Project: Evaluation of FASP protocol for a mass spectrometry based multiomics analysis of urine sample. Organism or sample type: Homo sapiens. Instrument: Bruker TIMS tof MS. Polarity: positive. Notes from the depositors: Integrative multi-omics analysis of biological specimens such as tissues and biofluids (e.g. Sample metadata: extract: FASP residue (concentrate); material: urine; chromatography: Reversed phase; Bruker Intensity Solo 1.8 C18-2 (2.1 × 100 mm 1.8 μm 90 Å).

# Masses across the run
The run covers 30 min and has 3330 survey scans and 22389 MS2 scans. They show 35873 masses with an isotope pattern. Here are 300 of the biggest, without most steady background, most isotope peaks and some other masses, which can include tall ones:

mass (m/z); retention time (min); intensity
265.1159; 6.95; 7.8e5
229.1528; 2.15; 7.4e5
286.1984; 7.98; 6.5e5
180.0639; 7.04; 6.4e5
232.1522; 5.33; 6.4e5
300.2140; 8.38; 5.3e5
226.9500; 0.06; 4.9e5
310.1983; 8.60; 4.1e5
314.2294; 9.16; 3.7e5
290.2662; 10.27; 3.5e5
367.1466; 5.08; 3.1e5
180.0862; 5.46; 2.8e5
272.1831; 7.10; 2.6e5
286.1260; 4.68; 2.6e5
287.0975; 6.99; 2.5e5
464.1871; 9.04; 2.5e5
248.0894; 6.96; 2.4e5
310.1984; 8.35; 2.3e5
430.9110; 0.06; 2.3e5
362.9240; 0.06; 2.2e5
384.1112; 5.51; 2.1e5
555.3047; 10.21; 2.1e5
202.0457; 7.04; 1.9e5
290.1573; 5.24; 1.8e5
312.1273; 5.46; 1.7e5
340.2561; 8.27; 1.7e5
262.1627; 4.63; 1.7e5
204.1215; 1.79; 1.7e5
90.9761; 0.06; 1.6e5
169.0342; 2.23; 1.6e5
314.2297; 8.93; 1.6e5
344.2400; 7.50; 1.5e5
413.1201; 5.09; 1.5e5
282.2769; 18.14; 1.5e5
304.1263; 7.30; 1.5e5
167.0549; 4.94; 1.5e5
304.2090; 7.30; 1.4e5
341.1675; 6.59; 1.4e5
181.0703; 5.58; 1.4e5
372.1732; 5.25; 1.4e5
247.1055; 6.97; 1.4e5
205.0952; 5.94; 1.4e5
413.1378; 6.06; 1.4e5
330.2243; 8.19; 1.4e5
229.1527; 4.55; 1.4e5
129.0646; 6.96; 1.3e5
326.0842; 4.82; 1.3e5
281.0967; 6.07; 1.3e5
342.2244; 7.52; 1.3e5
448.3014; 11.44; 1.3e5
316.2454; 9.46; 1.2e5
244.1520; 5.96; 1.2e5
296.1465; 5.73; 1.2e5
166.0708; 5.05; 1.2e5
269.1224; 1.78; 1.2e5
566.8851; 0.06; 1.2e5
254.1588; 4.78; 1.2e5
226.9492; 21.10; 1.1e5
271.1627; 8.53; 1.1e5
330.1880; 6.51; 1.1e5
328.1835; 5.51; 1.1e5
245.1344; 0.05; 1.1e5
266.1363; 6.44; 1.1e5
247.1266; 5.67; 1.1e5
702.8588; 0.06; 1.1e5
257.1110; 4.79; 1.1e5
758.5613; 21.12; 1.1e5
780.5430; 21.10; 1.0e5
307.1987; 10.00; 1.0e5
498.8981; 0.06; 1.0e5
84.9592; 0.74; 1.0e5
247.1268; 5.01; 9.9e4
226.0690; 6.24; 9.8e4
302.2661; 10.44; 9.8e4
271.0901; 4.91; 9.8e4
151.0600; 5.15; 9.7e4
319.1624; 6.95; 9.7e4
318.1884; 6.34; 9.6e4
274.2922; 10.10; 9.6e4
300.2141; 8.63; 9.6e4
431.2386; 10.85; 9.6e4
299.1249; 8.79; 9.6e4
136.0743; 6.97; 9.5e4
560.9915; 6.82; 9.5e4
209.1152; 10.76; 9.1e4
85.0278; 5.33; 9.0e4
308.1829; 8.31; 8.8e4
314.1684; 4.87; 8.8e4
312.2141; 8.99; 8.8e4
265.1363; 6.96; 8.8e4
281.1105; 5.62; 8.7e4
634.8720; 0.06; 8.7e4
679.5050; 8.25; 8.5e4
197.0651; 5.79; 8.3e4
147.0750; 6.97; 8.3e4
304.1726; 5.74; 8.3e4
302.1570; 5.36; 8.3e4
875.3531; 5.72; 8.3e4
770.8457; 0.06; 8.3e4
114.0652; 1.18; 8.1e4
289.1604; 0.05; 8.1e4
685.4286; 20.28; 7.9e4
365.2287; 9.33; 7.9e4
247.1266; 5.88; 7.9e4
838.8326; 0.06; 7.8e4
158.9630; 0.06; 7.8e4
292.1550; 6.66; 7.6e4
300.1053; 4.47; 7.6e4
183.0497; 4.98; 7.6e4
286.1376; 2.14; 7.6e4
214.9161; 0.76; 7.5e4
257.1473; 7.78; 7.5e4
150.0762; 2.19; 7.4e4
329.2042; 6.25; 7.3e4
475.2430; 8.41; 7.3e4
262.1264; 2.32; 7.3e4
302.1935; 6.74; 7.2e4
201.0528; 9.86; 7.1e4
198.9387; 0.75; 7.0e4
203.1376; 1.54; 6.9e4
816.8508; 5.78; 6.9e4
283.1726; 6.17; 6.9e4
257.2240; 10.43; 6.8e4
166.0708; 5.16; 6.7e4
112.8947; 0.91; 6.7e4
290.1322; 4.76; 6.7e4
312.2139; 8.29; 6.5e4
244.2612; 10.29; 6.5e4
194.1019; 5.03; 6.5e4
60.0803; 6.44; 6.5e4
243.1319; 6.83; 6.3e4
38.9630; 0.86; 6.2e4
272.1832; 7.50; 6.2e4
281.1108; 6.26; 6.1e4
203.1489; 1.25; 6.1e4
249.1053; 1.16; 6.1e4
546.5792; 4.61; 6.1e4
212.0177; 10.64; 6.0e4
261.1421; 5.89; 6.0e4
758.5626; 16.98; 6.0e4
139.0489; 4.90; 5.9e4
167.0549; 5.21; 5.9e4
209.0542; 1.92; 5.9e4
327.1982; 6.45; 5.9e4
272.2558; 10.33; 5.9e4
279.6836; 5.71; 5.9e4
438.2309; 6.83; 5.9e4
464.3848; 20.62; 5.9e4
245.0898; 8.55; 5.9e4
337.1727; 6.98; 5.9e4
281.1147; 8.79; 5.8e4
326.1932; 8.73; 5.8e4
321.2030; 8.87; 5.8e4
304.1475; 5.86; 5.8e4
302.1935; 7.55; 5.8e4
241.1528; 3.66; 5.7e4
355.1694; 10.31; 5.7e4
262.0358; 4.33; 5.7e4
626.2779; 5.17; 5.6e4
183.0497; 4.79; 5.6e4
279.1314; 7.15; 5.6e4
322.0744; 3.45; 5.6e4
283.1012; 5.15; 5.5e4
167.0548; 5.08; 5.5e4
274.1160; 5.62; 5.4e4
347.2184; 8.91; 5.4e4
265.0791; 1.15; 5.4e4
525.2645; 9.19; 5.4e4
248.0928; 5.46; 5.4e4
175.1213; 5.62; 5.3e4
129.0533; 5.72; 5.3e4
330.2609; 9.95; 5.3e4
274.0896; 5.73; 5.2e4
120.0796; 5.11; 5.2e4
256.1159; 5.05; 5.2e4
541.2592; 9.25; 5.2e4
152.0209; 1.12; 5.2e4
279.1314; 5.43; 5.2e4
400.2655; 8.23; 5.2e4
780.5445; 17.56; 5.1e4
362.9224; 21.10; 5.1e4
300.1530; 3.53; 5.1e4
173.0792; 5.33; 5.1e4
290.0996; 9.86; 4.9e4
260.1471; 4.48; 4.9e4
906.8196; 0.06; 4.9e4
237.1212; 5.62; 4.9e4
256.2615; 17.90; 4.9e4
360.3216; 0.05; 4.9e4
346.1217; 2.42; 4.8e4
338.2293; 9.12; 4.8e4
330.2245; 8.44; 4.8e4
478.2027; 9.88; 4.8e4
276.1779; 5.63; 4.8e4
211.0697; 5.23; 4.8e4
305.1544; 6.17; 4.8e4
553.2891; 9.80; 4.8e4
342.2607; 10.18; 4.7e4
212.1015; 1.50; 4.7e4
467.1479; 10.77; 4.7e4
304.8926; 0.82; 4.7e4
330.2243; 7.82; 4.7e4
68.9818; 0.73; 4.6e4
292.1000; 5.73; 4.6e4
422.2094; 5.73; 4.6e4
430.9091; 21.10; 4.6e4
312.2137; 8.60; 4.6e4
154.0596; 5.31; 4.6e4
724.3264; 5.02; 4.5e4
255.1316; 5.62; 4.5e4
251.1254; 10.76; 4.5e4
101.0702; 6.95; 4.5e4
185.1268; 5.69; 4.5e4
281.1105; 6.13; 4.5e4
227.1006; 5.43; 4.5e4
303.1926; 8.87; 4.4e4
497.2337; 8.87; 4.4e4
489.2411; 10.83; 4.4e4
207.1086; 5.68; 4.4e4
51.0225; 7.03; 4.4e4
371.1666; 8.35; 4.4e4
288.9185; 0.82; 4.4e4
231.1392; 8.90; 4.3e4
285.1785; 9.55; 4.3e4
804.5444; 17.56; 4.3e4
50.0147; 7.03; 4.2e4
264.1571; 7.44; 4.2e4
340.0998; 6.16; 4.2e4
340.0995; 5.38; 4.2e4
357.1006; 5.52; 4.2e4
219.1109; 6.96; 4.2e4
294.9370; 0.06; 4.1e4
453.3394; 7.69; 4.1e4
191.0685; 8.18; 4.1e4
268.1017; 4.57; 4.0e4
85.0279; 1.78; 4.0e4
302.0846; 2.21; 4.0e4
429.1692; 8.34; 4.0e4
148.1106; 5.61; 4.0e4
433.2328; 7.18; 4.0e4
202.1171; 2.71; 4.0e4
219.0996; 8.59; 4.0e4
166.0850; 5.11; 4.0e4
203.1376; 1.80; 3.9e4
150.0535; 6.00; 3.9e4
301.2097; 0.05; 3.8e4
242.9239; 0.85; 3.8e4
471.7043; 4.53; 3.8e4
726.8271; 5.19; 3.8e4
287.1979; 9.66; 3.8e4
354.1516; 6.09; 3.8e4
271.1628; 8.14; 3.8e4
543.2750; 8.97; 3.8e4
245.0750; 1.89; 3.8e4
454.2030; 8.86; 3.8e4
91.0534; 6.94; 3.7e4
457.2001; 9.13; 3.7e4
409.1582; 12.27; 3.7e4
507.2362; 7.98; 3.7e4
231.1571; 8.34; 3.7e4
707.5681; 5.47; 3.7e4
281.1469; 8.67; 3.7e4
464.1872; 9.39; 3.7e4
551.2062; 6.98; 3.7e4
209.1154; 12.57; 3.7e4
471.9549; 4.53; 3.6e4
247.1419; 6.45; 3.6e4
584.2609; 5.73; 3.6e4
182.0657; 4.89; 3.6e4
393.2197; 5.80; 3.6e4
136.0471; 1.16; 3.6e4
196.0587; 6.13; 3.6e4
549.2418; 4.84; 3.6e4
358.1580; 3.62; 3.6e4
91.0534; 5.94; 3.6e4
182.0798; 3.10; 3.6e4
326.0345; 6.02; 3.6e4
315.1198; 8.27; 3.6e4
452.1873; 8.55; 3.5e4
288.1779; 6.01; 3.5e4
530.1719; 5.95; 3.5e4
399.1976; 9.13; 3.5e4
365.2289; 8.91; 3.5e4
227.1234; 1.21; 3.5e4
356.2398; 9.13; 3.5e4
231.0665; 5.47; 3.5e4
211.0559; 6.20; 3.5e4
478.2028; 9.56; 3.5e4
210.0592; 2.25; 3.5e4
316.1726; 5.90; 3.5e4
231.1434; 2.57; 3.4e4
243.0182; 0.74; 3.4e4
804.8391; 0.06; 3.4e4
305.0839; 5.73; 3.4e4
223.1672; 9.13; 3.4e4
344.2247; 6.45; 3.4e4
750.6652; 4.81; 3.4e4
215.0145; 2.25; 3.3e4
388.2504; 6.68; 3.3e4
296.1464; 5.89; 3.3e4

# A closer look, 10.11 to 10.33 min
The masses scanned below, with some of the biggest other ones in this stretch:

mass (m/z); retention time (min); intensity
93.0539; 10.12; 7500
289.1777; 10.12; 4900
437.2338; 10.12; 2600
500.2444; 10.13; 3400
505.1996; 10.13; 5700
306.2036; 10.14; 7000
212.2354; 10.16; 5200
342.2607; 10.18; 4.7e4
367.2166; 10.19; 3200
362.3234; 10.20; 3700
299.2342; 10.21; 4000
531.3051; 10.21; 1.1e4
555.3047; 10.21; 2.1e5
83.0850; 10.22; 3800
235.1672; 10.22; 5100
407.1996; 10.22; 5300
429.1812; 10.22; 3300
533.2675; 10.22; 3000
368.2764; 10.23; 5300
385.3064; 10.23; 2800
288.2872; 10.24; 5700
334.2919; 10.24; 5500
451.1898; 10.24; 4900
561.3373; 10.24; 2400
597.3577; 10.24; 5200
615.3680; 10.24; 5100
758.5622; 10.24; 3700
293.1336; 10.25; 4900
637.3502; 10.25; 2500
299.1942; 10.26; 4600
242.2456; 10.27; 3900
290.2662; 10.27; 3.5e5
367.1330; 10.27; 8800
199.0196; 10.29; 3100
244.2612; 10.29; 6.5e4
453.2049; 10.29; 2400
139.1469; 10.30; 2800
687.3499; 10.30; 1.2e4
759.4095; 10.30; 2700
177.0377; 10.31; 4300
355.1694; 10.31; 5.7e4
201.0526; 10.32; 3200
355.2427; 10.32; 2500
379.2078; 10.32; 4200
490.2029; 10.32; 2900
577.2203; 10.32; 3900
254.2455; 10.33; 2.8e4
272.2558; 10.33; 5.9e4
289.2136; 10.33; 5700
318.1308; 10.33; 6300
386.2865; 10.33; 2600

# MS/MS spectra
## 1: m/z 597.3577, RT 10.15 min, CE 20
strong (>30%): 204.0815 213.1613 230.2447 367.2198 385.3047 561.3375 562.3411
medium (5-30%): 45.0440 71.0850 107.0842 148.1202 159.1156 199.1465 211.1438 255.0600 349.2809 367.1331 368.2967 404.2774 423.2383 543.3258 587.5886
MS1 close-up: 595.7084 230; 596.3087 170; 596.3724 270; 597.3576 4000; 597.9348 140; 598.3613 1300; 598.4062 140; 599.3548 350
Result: Ion formula probably C32H53O10+. A better scan would help confirm this. Much of the strong signal is not assigned to this ion.

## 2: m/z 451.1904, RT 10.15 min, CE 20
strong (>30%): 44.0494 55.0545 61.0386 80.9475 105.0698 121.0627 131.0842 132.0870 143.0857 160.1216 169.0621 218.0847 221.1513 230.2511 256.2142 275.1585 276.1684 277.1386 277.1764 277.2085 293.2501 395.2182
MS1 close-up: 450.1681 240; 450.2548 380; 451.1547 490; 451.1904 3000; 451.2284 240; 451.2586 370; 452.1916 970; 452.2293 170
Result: Ion formula probably C21H32NaO9+. A better scan would help confirm this.

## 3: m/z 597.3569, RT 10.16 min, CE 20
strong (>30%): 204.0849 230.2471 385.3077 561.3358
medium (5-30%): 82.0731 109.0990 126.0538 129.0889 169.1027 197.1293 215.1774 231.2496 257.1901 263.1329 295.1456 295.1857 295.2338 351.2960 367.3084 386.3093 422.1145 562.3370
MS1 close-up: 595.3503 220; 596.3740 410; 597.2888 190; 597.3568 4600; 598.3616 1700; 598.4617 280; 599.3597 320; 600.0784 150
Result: Ion formula probably C32H53O10+. A better scan would help confirm this. Much of the strong signal is not assigned to this ion.

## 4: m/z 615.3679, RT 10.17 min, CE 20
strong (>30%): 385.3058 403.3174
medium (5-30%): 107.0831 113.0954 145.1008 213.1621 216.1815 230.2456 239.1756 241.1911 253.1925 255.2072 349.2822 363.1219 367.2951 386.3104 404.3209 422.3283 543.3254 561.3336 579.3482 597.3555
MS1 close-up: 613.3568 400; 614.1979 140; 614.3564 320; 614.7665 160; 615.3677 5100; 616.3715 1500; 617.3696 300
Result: Composition C32H55O11+; not identified further. A better scan would help confirm this. Much of the strong signal is not assigned to this ion.

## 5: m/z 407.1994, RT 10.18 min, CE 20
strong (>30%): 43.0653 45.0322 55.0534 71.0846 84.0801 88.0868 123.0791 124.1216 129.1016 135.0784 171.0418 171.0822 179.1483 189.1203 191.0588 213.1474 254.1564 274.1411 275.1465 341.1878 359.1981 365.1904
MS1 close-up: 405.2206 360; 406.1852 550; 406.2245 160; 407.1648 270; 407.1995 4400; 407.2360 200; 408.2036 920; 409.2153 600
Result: Mass differences fit C2H2O to 365.1904, CH4S to 359.1981. Small ions: 129.1016 C6H13N2O+, 123.0791 C8H11O+, 88.0868 C3H10N3+, 84.0801 C5H10N+, 71.0846 C5H11+, 55.0534 C4H7+. Commonly read as 84.0801 (lysine or pipecolate immonium), though other structures fit.

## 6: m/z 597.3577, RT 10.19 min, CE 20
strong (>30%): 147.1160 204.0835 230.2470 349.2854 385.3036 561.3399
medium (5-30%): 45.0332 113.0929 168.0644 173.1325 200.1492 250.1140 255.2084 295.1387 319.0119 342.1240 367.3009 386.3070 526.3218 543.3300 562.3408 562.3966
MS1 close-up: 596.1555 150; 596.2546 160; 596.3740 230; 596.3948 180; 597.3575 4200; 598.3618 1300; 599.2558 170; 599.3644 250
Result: Comes out with scan 4, and the two masses fit one molecule, C32H54O11, as [M+H]+ there and [M+H-H2O]+ here. So this ion is probably C32H53O10+.

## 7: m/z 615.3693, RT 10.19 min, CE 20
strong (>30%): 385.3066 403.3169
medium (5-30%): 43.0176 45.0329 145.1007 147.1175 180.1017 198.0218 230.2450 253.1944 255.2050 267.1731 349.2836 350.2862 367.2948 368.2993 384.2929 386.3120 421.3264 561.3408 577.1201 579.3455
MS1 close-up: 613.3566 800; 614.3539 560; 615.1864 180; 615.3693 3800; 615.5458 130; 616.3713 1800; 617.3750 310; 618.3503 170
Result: Likely formula C32H54O11 ([M+H]+, ion C32H55O11+). A better scan would help confirm this. Estimated probability 0.72.
Fragment ions:
403.3169 C26H43O3+
385.3066 C26H41O2+
267.1731 C19H23O+
145.1007 C11H13+
45.0329 C2H5O+
43.0176 C2H3O+

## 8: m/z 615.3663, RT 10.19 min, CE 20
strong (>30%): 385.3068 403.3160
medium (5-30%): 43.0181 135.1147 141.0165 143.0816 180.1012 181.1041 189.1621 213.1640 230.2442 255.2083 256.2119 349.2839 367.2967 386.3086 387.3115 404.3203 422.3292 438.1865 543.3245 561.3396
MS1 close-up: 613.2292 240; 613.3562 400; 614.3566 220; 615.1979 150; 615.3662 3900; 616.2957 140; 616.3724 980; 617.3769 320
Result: Likely formula C32H54O11 ([M+H]+, ion C32H55O11+).

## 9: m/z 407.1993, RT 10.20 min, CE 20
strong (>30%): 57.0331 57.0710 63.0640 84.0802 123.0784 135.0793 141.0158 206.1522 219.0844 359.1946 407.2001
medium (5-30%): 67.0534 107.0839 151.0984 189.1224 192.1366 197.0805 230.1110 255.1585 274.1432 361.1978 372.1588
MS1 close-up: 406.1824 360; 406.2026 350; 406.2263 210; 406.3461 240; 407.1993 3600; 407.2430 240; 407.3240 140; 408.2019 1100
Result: Small ions: 135.0793 C9H11O+, 84.0802 C5H10N+, 67.0534 C5H7+, 57.0331 C3H5O+. Commonly read as 84.0802 (lysine or pipecolate immonium), though other structures fit.

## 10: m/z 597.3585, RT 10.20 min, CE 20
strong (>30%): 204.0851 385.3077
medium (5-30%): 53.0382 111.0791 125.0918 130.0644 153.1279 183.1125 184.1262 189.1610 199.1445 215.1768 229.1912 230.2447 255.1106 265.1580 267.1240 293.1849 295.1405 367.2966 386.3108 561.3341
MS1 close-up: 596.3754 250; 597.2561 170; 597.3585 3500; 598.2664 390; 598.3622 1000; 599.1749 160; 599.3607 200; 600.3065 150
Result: Appears at about the same time as scan 7, and together they fit one molecule, C32H54O11, as [M+H]+ there and [M+H-H2O]+ here. That would make the ion C32H53O10+.

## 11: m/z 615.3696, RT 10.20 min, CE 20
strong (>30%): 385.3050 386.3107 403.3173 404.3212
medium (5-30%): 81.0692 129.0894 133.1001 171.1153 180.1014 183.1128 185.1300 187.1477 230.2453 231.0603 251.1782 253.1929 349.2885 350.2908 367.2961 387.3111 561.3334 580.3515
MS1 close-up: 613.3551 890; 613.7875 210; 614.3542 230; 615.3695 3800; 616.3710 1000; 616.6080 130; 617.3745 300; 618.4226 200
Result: Composition C32H55O11+; not identified further. A better scan would help confirm this.

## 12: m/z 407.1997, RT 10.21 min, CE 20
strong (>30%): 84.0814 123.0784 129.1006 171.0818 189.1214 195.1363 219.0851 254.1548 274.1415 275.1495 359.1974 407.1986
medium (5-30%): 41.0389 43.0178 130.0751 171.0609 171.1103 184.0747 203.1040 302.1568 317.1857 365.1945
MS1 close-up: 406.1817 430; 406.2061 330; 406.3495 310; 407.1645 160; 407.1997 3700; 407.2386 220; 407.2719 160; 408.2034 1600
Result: Mass differences fit CH4S to 359.1974. Small ions: 43.0178 C2H3O+.

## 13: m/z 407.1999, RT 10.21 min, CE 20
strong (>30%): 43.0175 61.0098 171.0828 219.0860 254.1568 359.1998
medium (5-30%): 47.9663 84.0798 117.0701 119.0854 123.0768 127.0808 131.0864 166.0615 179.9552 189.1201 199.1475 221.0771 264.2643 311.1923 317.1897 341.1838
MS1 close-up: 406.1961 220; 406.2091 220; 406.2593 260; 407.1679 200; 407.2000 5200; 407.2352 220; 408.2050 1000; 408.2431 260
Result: Small ions: 84.0798 C5H10N+, 43.0175 C2H3O+. Commonly read as 84.0798 (lysine or pipecolate immonium), though other structures fit.

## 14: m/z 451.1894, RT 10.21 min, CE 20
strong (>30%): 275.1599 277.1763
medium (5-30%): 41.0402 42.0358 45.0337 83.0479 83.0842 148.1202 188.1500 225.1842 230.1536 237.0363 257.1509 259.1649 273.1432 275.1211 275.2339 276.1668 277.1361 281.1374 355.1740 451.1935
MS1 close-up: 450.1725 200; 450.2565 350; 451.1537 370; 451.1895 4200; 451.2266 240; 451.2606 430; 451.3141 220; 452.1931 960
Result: Ion formula probably C21H32NaO9+. Estimated probability 0.81.
Fragment ions:
451.1935 precursor
277.1763 C15H26NaO3+ (C6H6O6 lost)
275.1599 C15H24NaO3+ (C6H8O6 lost)
273.1432 C15H22NaO3+ (C6H10O6 lost)
259.1649 C15H24NaO2+ (C6H8O7 lost)
257.1509 C17H21O2+
225.1842 C14H25O2+
83.0842 C6H11+
83.0479 C5H7O+
45.0337 C2H5O+

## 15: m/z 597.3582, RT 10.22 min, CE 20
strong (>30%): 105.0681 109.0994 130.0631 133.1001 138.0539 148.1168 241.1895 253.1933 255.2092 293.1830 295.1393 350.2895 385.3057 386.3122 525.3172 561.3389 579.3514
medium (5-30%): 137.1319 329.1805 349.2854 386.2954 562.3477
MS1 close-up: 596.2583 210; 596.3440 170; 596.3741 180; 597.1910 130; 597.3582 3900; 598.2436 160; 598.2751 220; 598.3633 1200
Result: Comes out with scan 7, and together they fit one molecule, C32H54O11, as [M+H]+ there and [M+H-H2O]+ here. The ion is then C32H53O10+.

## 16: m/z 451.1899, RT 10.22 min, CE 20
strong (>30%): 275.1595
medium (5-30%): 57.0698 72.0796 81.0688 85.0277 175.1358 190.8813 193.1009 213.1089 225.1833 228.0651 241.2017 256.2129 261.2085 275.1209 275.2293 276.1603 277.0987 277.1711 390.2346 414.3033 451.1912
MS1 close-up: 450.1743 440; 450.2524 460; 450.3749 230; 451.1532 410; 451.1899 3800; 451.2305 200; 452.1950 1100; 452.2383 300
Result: Ion formula probably C21H32NaO9+. Estimated probability 0.58.
Fragment ions:
451.1912 precursor
275.1595 C15H24NaO3+ (C6H8O6 lost)
225.1833 C14H25O2+
213.1089 C9H18NaO4+
85.0277 C4H5O2+
81.0688 C6H9+
57.0698 C4H9+

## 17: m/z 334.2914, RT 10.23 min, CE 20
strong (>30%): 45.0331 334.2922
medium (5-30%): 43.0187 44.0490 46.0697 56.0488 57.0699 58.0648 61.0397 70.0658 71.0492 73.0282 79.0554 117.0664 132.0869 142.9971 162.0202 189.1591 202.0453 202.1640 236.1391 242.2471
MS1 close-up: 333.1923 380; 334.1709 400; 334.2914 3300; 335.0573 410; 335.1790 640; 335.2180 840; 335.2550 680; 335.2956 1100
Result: Candidate ion formulas, none certain: C18H40NO4+, score 0.78. Assuming C18H40NO4+: fragments: 73.0282 C3H5O2+, 71.0492 C4H7O+, 58.0648 C3H8N+, 57.0699 C4H9+, 56.0488 C3H6N+, 45.0331 C2H5O+, 44.0490 C2H6N+.

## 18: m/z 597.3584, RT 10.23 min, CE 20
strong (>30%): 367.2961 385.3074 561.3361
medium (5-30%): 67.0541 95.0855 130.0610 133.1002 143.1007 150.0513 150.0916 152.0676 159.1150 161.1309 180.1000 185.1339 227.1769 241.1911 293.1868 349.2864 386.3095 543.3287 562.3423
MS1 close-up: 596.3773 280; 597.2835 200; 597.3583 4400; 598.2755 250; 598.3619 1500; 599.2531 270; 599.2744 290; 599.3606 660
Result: Elutes with scan 7, and together they fit one molecule, C32H54O11, as [M+H]+ there and [M+H-H2O]+ here. So this ion is probably C32H53O10+.

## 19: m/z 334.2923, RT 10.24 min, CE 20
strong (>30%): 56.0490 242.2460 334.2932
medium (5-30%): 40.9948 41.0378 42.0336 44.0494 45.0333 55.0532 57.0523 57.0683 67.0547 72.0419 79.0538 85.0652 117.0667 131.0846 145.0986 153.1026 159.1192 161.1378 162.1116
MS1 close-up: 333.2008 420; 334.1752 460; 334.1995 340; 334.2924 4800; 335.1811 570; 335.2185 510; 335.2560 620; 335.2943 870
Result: Ion formula probably C18H40NO4+.

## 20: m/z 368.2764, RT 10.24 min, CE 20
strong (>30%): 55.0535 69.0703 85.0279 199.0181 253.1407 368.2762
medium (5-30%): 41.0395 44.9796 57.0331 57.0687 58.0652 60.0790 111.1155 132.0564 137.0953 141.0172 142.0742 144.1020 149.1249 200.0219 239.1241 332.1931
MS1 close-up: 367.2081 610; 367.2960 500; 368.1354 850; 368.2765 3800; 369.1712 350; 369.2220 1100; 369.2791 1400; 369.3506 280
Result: Ion formula probably C21H38NO4+. A better scan would help confirm this.

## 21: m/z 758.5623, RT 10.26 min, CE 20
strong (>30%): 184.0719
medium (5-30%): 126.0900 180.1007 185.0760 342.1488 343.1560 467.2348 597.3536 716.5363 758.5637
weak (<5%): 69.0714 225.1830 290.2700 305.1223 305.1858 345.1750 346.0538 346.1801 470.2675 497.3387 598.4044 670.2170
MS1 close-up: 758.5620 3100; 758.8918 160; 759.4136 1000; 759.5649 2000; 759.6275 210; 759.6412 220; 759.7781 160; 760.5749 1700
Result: Level 3: PC 34:2 | C42H80NO8P | [M+H]+.
Fragment ions:
758.5637 precursor
305.1858 C15H30O4P+
184.0719 C5H15NO4P+
180.1007 C10H14NO2+
126.0900 C7H12NO+

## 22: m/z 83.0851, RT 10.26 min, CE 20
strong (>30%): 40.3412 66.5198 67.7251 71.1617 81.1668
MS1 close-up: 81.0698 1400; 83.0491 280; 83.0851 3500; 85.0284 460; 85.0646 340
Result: Ion formula probably C6H11+. May be an in-source fragment. Much of the strong signal is not assigned to this ion.

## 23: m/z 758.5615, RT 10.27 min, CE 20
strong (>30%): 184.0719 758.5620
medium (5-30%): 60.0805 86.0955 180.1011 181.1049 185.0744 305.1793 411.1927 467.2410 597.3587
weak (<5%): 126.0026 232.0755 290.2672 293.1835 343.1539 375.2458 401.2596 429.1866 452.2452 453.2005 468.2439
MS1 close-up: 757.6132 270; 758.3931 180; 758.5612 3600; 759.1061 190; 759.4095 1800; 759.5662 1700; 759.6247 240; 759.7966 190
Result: [M+H]+ of PC 34:2, C42H80NO8P (rule-based lipid annotation).
Fragment ions:
758.5620 precursor
184.0719 C5H15NO4P+
180.1011 C10H14NO2+
86.0955 C5H12N+
60.0805 C3H10N+

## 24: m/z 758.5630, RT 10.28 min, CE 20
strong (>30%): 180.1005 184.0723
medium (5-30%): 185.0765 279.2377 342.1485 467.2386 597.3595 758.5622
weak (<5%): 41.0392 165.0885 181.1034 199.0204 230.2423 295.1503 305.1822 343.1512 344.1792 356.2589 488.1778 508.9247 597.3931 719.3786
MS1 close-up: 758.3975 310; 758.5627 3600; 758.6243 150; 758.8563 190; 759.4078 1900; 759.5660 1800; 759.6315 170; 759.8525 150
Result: [M+H]+ of PC 34:2, C42H80NO8P (rule-based lipid annotation).
Fragment ions:
758.5622 precursor
184.0723 C5H15NO4P+
180.1005 C10H14NO2+

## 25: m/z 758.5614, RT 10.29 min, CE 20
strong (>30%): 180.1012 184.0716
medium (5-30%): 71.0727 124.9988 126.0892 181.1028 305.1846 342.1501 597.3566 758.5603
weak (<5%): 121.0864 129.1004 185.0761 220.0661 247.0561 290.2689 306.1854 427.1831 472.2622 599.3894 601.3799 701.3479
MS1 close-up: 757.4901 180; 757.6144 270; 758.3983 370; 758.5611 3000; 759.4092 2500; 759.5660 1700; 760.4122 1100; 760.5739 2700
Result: Lipid: PC 34:2 (C42H80NO8P, [M+H]+). Sum composition; the individual chains are not resolved.
Fragment ions:
758.5603 precursor
305.1846 C15H30O4P+
184.0716 C5H15NO4P+
180.1012 C10H14NO2+
124.9988 C2H6O4P+

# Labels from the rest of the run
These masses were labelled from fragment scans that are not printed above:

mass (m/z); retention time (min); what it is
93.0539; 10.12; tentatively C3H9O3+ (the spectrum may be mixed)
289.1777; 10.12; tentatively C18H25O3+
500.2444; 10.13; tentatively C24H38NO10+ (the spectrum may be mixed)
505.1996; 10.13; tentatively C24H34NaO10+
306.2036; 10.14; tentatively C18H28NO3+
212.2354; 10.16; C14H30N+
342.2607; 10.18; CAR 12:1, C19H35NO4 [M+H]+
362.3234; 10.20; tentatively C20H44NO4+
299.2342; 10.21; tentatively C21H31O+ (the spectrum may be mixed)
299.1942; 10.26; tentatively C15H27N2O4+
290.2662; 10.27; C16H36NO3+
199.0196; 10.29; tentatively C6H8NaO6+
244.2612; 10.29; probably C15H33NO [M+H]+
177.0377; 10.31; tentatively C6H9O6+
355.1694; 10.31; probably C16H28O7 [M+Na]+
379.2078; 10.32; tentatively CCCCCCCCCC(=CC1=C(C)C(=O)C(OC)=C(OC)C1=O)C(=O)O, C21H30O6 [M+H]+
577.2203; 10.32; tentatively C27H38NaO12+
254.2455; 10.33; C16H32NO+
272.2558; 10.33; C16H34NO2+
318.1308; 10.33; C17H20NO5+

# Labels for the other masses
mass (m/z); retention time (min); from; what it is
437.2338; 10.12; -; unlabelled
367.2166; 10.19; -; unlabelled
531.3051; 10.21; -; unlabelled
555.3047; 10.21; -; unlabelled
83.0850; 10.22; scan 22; tentatively C6H11+ (the spectrum may be mixed)
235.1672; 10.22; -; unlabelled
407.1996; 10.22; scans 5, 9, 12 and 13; unlabelled
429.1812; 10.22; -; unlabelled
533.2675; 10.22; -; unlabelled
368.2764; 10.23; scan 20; tentatively C21H38NO4+
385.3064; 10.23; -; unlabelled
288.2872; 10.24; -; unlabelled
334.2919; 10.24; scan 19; tentatively C18H40NO4+
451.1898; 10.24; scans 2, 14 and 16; tentatively C21H32NaO9+
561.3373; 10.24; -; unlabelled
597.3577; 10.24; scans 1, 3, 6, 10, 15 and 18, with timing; probably [M+H-H2O]+ of the molecule that gives 615.3680 (C32H54O11)
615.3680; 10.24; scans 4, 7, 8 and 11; probably C32H54O11 [M+H]+
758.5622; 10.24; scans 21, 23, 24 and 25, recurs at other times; PC 34:2, C42H80NO8P [M+H]+ (perhaps background, or a peak's tail)
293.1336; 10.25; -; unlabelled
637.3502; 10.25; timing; probably [M+Na]+ of the molecule that gives 615.3680 (C32H54O11)
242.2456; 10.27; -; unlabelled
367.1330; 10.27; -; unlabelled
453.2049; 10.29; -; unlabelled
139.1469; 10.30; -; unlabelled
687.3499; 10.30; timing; probably [2M+Na]+ of the molecule that gives 355.1694 (C16H28O7)
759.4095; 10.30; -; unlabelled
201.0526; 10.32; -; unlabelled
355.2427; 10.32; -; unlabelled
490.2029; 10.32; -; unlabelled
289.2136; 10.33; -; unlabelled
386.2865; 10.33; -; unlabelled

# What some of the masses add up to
- At 10.24 min, 3 masses probably come from one molecule, C32H54O11: 615.3680 [M+H]+, 637.3502 [M+Na]+ and 597.3577 [M+H-H2O]+.
- At 10.31 min, 2 masses probably come from one molecule, C16H28O7: 355.1694 [M+Na]+ and 687.3499 [2M+Na]+.